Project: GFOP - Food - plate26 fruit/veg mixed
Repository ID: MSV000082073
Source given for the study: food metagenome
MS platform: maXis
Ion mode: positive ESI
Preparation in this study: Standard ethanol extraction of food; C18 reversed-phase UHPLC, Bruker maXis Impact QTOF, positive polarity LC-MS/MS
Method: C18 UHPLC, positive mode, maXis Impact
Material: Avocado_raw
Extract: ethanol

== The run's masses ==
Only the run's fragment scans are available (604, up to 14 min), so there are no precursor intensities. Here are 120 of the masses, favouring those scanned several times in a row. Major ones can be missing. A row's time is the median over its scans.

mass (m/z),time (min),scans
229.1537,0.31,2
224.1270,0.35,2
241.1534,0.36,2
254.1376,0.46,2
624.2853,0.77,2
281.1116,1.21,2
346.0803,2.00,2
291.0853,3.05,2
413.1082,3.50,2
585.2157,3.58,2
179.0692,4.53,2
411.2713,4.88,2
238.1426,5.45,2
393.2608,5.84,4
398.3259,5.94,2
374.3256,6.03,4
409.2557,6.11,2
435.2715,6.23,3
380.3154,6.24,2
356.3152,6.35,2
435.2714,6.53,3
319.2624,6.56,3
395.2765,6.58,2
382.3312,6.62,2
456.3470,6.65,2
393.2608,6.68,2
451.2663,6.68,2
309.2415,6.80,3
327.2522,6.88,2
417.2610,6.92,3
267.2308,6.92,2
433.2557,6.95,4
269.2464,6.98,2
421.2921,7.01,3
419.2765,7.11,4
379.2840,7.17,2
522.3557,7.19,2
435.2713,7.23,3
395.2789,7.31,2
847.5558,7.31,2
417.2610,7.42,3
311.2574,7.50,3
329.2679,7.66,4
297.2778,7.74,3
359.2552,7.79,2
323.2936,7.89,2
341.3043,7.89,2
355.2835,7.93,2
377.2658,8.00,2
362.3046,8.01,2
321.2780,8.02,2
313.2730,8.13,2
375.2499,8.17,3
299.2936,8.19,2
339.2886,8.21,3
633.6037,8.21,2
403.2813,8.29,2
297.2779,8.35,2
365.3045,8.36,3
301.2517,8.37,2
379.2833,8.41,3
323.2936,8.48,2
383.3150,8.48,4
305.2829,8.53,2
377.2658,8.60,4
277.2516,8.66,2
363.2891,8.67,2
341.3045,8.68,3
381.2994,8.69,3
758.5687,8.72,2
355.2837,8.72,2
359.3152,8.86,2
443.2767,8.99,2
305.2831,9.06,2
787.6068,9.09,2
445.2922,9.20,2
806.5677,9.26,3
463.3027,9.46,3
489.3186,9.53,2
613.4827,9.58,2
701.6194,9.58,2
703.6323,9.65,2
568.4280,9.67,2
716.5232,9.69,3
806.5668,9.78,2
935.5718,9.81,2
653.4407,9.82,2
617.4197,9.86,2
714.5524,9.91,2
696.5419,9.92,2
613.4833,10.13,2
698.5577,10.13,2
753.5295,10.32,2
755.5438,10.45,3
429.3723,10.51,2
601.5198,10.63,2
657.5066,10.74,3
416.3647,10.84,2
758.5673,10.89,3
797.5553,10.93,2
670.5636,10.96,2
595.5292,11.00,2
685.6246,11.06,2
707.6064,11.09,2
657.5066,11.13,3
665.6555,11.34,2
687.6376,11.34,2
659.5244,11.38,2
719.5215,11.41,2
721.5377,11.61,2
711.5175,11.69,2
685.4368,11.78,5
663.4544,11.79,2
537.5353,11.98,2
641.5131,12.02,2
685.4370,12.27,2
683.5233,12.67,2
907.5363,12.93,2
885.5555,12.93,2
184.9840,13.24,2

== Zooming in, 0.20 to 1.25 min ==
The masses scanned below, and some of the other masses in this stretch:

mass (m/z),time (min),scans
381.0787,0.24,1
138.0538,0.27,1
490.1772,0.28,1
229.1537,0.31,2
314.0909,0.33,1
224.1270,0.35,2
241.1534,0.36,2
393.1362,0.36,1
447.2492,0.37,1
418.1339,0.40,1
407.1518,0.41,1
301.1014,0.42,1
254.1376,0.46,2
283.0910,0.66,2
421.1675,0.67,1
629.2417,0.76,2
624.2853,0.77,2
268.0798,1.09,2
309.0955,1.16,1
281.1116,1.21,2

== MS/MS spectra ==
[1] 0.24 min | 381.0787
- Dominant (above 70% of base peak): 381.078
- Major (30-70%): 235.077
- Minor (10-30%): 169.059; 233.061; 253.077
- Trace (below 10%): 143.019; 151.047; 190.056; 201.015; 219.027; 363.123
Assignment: Losses from the precursor: C6H10O5 to 219.027, C6H12O6 to 201.015.

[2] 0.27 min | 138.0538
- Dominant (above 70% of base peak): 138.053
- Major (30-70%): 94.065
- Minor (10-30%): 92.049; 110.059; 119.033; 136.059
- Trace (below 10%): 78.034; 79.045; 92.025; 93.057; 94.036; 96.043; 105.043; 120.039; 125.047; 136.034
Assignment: C7H7NO2, [M+H]+: Trigonelline or an isomer (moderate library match). C[n+]1cccc(C(=O)[O-])c1. (Organoheterocyclic compounds > Pyridines and derivatives).
Fragment ions: m/z 138.053 precursor; m/z 110.059 C6H8NO+; m/z 96.043 C5H6NO+; m/z 94.065 C6H8N+; m/z 93.057 C6H7N+•; m/z 92.049 C6H6N+; m/z 78.034 C5H4N+

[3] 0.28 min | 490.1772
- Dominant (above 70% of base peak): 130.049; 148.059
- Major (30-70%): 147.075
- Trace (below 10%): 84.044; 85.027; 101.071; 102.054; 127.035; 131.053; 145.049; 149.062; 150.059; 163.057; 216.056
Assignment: Likely magnesium adduct ion: MgC17H30N4O11+. Estimated probability 0.56.

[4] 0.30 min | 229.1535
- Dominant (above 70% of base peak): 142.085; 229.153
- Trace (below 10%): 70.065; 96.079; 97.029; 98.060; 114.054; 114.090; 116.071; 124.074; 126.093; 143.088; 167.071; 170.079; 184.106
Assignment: [M]+ of C11H21N2O3; best candidate, uncertain: Tmap, CC(C(=O)N1CCCC1C(=O)[O-])[N+](C)(C)C. Estimated probability 0.69.
Fragment ions: m/z 229.153 precursor; m/z 170.079 C8H12NO3+; m/z 142.085 C7H12NO2+; m/z 124.074 C7H10NO+; m/z 114.054 C5H8NO2+; m/z 70.065 C4H8N+
Structure candidates, most likely first: Tmap, CC(C(=O)N1CCCC1C(=O)[O-])[N+](C)(C)C as [M]+ 69%; C[N+](C)(C)CCC(=O)N1CCCC1C(=O)O as [M]+ (in silico) 3%; other 28%

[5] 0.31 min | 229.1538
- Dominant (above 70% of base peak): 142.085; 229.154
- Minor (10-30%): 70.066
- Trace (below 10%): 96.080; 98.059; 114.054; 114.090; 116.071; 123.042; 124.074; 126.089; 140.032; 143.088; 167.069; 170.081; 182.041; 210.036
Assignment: [M]+ of C11H21N2O3; best candidate, uncertain: Tmap, CC(C(=O)N1CCCC1C(=O)[O-])[N+](C)(C)C. Estimated probability 0.68.
Fragment ions: m/z 229.154 precursor; m/z 142.085 C7H12NO2+; m/z 114.054 C5H8NO2+; m/z 96.080 C6H10N+
Structure candidates, most likely first: Tmap, CC(C(=O)N1CCCC1C(=O)[O-])[N+](C)(C)C as [M]+ 68%; C[N+](C)(C)CCC(=O)N1CCCC1C(=O)O as [M]+ (in silico) 3%; other 29%

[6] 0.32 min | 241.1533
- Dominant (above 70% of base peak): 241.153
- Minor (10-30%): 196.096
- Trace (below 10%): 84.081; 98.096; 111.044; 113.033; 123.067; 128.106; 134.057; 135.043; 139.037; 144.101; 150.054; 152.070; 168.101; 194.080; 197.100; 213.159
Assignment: Tentative composition C12H21N2O3+. Estimated probability 0.59.
Fragment ions: m/z 241.153 precursor; m/z 213.159 C11H21N2O2+; m/z 196.096 C10H14NO3+; m/z 168.101 C9H14NO2+; m/z 152.070 C8H10NO2+; m/z 144.101 C7H14NO2+; m/z 139.037 C7H7O3+; m/z 128.106 C7H14NO+; m/z 123.067 C7H9NO+•; m/z 113.033 C4H5N2O2+; m/z 111.044 C6H7O2+; m/z 98.096 C6H12N+; m/z 84.081 C5H10N+

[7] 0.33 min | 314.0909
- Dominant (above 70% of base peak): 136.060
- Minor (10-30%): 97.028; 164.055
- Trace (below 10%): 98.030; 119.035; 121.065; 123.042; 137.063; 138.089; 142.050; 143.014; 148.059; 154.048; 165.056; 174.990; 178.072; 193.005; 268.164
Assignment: Neutral formula C11H15N5O4S ([M+H]+); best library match 5'-Deoxy-5'-(methylsulfinyl)adenosine, SMILES CS(=O)CC1OC(n2cnc3c(N)ncnc32)C(O)C1O. Compound class: Nucleosides, nucleotides, and analogues / 5'-deoxyribonucleosides.
Fragment ions: m/z 178.072 C7H8N5O+; m/z 164.055 C6H6N5O+; m/z 148.059 C5H10NO4+; m/z 143.014 C6H7O2S+; m/z 119.035 C5H3N4+; m/z 97.028 C5H5O2+

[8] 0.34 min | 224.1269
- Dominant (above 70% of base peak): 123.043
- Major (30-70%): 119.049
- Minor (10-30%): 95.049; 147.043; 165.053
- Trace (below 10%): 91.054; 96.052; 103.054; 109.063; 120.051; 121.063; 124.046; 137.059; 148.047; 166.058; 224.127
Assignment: [M]+ of C12H18NO3, probably tyrosine betaine, C[N+](C)(C)C(Cc1ccc(O)cc1)C(=O)O. Estimated probability 0.72.
Fragment ions: m/z 224.127 precursor; m/z 165.053 C9H9O3+; m/z 147.043 C9H7O2+; m/z 123.043 C7H7O2+; m/z 119.049 C8H7O+; m/z 95.049 C6H7O+; m/z 91.054 C7H7+ benzyl/tropylium
Structure candidates for C12H18NO3 [M]+, most likely first: tyrosine betaine, C[N+](C)(C)C(Cc1ccc(O)cc1)C(=O)O 72%; other 28%

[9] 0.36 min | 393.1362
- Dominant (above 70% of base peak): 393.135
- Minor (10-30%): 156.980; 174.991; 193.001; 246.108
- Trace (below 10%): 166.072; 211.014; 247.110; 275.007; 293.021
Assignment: Composition C14H26NaO11+; not identified further. This scan alone may not settle the call.

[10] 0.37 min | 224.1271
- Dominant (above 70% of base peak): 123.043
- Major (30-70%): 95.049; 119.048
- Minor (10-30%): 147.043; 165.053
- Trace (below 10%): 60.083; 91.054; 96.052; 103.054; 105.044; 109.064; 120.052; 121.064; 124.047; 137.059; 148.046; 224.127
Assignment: [M]+ of C12H18NO3, probably tyrosine betaine, C[N+](C)(C)C(Cc1ccc(O)cc1)C(=O)O. Estimated probability 0.72.
Fragment ions: m/z 224.127 precursor; m/z 165.053 C9H9O3+; m/z 147.043 C9H7O2+; m/z 123.043 C7H7O2+; m/z 119.048 C8H7O+; m/z 95.049 C6H7O+; m/z 91.054 C7H7+ benzyl/tropylium
Structure candidates for C12H18NO3 [M]+, most likely first: tyrosine betaine, C[N+](C)(C)C(Cc1ccc(O)cc1)C(=O)O 72%; other 28%

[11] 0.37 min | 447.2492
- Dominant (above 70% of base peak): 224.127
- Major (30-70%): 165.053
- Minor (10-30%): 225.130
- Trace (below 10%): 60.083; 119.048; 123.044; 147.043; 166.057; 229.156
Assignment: Possibly a dimer of the ion at 224.127. Candidate ion formulas, none certain: C24H35N2O6+ 0.17.

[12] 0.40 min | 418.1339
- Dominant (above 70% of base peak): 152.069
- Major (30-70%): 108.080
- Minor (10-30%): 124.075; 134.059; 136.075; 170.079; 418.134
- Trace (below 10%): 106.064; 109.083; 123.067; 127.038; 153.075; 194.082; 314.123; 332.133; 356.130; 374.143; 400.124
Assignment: [M+H]+ of C17H23NO11; probably Cc1ncc(COC2OC(COC(=O)CC(=O)O)C(O)C(O)C2O)c(CO)c1O or a near isomer. Estimated probability 0.74. Class: Pyridines and derivatives.
Fragment ions: m/z 418.134 precursor; m/z 400.124 C17H22NO10+; m/z 374.143 C16H24NO9+; m/z 332.133 C14H22NO8+; m/z 170.079 C8H12NO3+; m/z 152.069 C8H10NO2+; m/z 136.075 C8H10NO+; m/z 134.059 C8H8NO+; m/z 127.038 C6H7O3+; m/z 124.075 C7H10NO+; m/z 108.080 C7H10N+; m/z 106.064 C7H8N+

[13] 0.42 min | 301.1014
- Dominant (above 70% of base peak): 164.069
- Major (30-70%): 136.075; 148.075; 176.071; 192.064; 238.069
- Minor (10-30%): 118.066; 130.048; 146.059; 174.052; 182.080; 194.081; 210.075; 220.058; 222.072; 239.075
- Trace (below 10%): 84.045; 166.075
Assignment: C12H17N2O7+; most likely C12H16N2O7 as [M+H]+. No structure assigned. Estimated probability 0.70.
Fragment ions: m/z 238.069 C11H12NO5+; m/z 220.058 C11H10NO4+; m/z 210.075 C10H12NO4+; m/z 194.081 C10H12NO3+; m/z 192.064 C10H10NO3+; m/z 182.080 C9H12NO3+; m/z 176.071 C10H10NO2+; m/z 164.069 C9H10NO2+; m/z 148.075 C9H10NO+; m/z 146.059 C9H8NO+; m/z 136.075 C8H10NO+; m/z 130.048 C5H8NO3+; m/z 84.045 C4H6NO+

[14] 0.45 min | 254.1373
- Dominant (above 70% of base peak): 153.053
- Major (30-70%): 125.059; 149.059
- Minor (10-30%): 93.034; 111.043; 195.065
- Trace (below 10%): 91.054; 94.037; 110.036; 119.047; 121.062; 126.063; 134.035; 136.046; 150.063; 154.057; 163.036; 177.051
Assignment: Composition C13H20NO4+; not identified further. Estimated probability 0.99.
Fragment ions: m/z 195.065 C10H11O4+; m/z 153.053 C8H9O3+; m/z 149.059 C9H9O2+; m/z 125.059 C7H9O2+; m/z 119.047 C8H7O+; m/z 111.043 C6H7O2+; m/z 93.034 C6H5O+; m/z 91.054 C7H7+

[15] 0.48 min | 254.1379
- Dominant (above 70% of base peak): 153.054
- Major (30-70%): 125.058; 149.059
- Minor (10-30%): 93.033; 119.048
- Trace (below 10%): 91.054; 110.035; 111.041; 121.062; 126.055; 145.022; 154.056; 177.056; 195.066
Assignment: Composition C13H20NO4+; not identified further. Estimated probability 0.99.
Fragment ions: m/z 153.054 C8H9O3+; m/z 149.059 C9H9O2+; m/z 125.058 C7H9O2+; m/z 119.048 C8H7O+; m/z 93.033 C6H5O+; m/z 91.054 C7H7+

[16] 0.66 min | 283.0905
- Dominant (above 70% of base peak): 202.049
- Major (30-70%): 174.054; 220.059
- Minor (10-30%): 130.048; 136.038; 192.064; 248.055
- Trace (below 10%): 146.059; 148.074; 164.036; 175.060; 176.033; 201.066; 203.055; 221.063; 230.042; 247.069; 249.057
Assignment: C12H15N2O6+; most likely C12H14N2O6 as [M+H]+. No structure assigned. Estimated probability 0.99.
Fragment ions: m/z 248.055 C12H10NO5+; m/z 247.069 C12H11N2O4+; m/z 220.059 C11H10NO4+; m/z 202.049 C11H8NO3+; m/z 201.066 C11H9N2O2+; m/z 192.064 C10H10NO3+; m/z 174.054 C10H8NO2+; m/z 148.074 C9H10NO+; m/z 146.059 C9H8NO+; m/z 136.038 C7H6NO2+
Structure candidates for C12H14N2O6 [M+H]+, most likely first: NC(=O)CCC(Nc1c(O)cccc1C(=O)O)C(=O)O (in silico) 20%; Nc1ccc(O)c(C(=O)O)c1C(=O)CCC(N)C(=O)O 3%; other 77%

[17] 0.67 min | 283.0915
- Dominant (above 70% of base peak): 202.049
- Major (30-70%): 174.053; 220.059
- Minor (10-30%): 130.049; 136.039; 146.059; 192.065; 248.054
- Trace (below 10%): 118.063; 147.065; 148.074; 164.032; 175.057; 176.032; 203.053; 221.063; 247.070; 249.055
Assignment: C12H15N2O6+; most likely C12H14N2O6 as [M+H]+. No structure assigned. Estimated probability 0.99. Class: Carboxylic acids and derivatives.
Fragment ions: m/z 248.054 C12H10NO5+; m/z 247.070 C12H11N2O4+; m/z 220.059 C11H10NO4+; m/z 202.049 C11H8NO3+; m/z 192.065 C10H10NO3+; m/z 174.053 C10H8NO2+; m/z 164.032 C8H6NO3+; m/z 148.074 C9H10NO+; m/z 146.059 C9H8NO+; m/z 136.039 C7H6NO2+; m/z 130.049 C5H8NO3+
Structure candidates for C12H14N2O6 [M+H]+, most likely first: NC(=O)CCC(Nc1c(O)cccc1C(=O)O)C(=O)O (in silico) 20%; Nc1ccc(O)c(C(=O)O)c1C(=O)CCC(N)C(=O)O 3%; other 77%

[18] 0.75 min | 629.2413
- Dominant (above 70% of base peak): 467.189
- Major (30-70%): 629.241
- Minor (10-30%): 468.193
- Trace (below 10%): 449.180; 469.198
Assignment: C27H42NaO15+; most likely C27H42O15 as [M+Na]+. No structure assigned. Estimated probability 0.95.

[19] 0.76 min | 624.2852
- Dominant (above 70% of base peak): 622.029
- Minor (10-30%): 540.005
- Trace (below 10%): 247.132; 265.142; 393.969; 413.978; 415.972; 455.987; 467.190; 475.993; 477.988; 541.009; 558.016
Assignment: Comes out with scan 18, and the two masses fit one molecule, C27H42O15, as [M+Na]+ there and [M+NH4]+ here. The ion is then C27H46NO15+.

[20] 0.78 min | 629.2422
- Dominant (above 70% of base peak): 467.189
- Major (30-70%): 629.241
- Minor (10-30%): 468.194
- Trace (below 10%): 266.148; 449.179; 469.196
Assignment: C27H42NaO15+; most likely C27H42O15 as [M+Na]+. No structure assigned. Estimated probability 0.95.

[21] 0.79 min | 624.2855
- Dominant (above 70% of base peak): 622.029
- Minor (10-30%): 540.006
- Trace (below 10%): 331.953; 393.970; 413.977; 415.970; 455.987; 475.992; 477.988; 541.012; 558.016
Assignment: Elutes with scan 18, and the two masses fit one molecule, C27H42O15, as [M+Na]+ there and [M+NH4]+ here. So this ion is probably C27H46NO15+.

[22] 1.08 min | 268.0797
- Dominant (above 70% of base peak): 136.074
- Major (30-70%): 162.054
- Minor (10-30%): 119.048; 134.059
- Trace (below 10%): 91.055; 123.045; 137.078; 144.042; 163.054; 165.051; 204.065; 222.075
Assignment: C12H14NO6+; most likely C12H13NO6 as [M+H]+. No structure assigned. Estimated probability 0.98. Class: Carboxylic acids and derivatives.
Fragment ions: m/z 222.075 C11H12NO4+; m/z 204.065 C11H10NO3+; m/z 162.054 C9H8NO2+; m/z 136.074 C8H10NO+; m/z 134.059 C8H8NO+; m/z 119.048 C8H7O+; m/z 91.055 C7H7+
Structure candidates for C12H13NO6 [M+H]+, most likely first: O=C(O)CC(=O)NC(Cc1ccc(O)cc1)C(=O)O (in silico) 16%; other 84%

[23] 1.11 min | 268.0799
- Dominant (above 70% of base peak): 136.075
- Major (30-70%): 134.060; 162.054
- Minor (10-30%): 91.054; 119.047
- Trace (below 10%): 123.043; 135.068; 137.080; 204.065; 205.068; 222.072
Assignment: C12H14NO6+; most likely C12H13NO6 as [M+H]+. No structure assigned. Estimated probability 0.98. Class: Carboxylic acids and derivatives.
Fragment ions: m/z 204.065 C11H10NO3+; m/z 162.054 C9H8NO2+; m/z 136.075 C8H10NO+; m/z 134.060 C8H8NO+; m/z 123.043 C7H7O2+; m/z 91.054 C7H7+
Structure candidates for C12H13NO6 [M+H]+, most likely first: O=C(O)CC(=O)NC(Cc1ccc(O)cc1)C(=O)O (in silico) 16%; other 84%

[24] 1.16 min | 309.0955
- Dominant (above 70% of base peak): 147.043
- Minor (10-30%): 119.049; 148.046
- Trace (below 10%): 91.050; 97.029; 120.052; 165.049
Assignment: Tentatively O=C(C=Cc1ccc(O)cc1)OC1C(O)OC(CO)C(O)C1O or a related isomer (C15H18O8, [M+H-H2O]+). Estimated probability 0.51. Class: Cinnamic acids and derivatives.
Fragment ions: m/z 147.043 C9H7O2+; m/z 119.049 C8H7O+

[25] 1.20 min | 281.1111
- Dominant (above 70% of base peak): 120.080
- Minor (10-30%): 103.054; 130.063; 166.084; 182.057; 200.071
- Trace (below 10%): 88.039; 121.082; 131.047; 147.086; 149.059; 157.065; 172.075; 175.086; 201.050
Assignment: [M+H]+ of C13H16N2O5. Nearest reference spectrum Asp-Phe, NC(CC(=O)O)C(O)=NC(Cc1ccccc1)C(=O)O; the fit is partial, so an isomer is as likely. (Carboxylic acids and derivatives).
Fragment ions: m/z 200.071 C12H10NO2+; m/z 182.057 C9H10O4+•; m/z 175.086 C10H11N2O+; m/z 172.075 C11H10NO+; m/z 157.065 C11H9O+; m/z 149.059 C9H9O2+; m/z 130.063 C9H8N+; m/z 120.080 C8H10N+; m/z 103.054 C8H7+; m/z 88.039 C3H6NO2+

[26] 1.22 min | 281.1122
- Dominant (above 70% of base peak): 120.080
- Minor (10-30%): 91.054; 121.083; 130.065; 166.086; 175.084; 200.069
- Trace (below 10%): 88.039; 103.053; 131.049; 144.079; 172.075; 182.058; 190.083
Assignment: Asp-Phe, C13H16N2O5, [M+H]+, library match (level 2). SMILES NC(CC(=O)O)C(O)=NC(Cc1ccccc1)C(=O)O Isomers are not excluded.
Fragment ions: m/z 200.069 C12H10NO2+; m/z 182.058 C12H8NO+; m/z 172.075 C11H10NO+; m/z 166.086 C9H12NO2+; m/z 144.079 C10H10N+; m/z 131.049 C9H7O+; m/z 130.065 C9H8N+; m/z 120.080 C8H10N+ phenylalanine immonium; m/z 103.053 C8H7+; m/z 91.054 C7H7+ benzyl/tropylium; m/z 88.039 C3H6NO2+

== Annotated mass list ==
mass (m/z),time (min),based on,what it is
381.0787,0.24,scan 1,unknown
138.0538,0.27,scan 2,"tentatively Trigonelline or an isomer, C7H7NO2 [M+H]+"
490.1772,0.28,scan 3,probably a magnesium adduct ion
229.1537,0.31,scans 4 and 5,"tentatively Tmap, C11H21N2O3 [M]+"
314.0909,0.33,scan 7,"putatively 5'-Deoxy-5'-(methylsulfinyl)adenosine, C11H15N5O4S [M+H]+"
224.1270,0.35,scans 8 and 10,"likely tyrosine betaine, C12H18NO3 [M]+"
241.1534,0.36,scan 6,tentatively C12H21N2O3+
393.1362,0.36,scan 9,probably C14H26NaO11+
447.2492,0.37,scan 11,unknown
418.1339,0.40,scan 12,"likely Cc1ncc(COC2OC(COC(=O)CC(=O)O)C(O)C(O)C2O)c(CO)c1O or an isomer, C17H23NO11 [M+H]+"
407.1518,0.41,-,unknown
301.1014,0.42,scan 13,probably C12H16N2O7 [M+H]+
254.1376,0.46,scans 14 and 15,C13H20NO4+
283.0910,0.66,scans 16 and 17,probably C12H14N2O6 [M+H]+
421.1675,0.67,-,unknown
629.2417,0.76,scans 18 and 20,probably C27H42O15 [M+Na]+
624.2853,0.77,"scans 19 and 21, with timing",probably [M+NH4]+ of the molecule that gives 629.2417 (C27H42O15)
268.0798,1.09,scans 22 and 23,probably C12H13NO6 [M+H]+
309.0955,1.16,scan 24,"tentatively O=C(C=Cc1ccc(O)cc1)OC1C(O)OC(CO)C(O)C1O or an isomer, C15H18O8 [M+H-H2O]+"
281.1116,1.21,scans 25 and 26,"putatively Asp-Phe, C13H16N2O5 [M+H]+"

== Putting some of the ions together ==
- At 0.76 min, 2 masses probably come from one molecule, C27H42O15: 629.2417 [M+Na]+ and 624.2853 [M+NH4]+.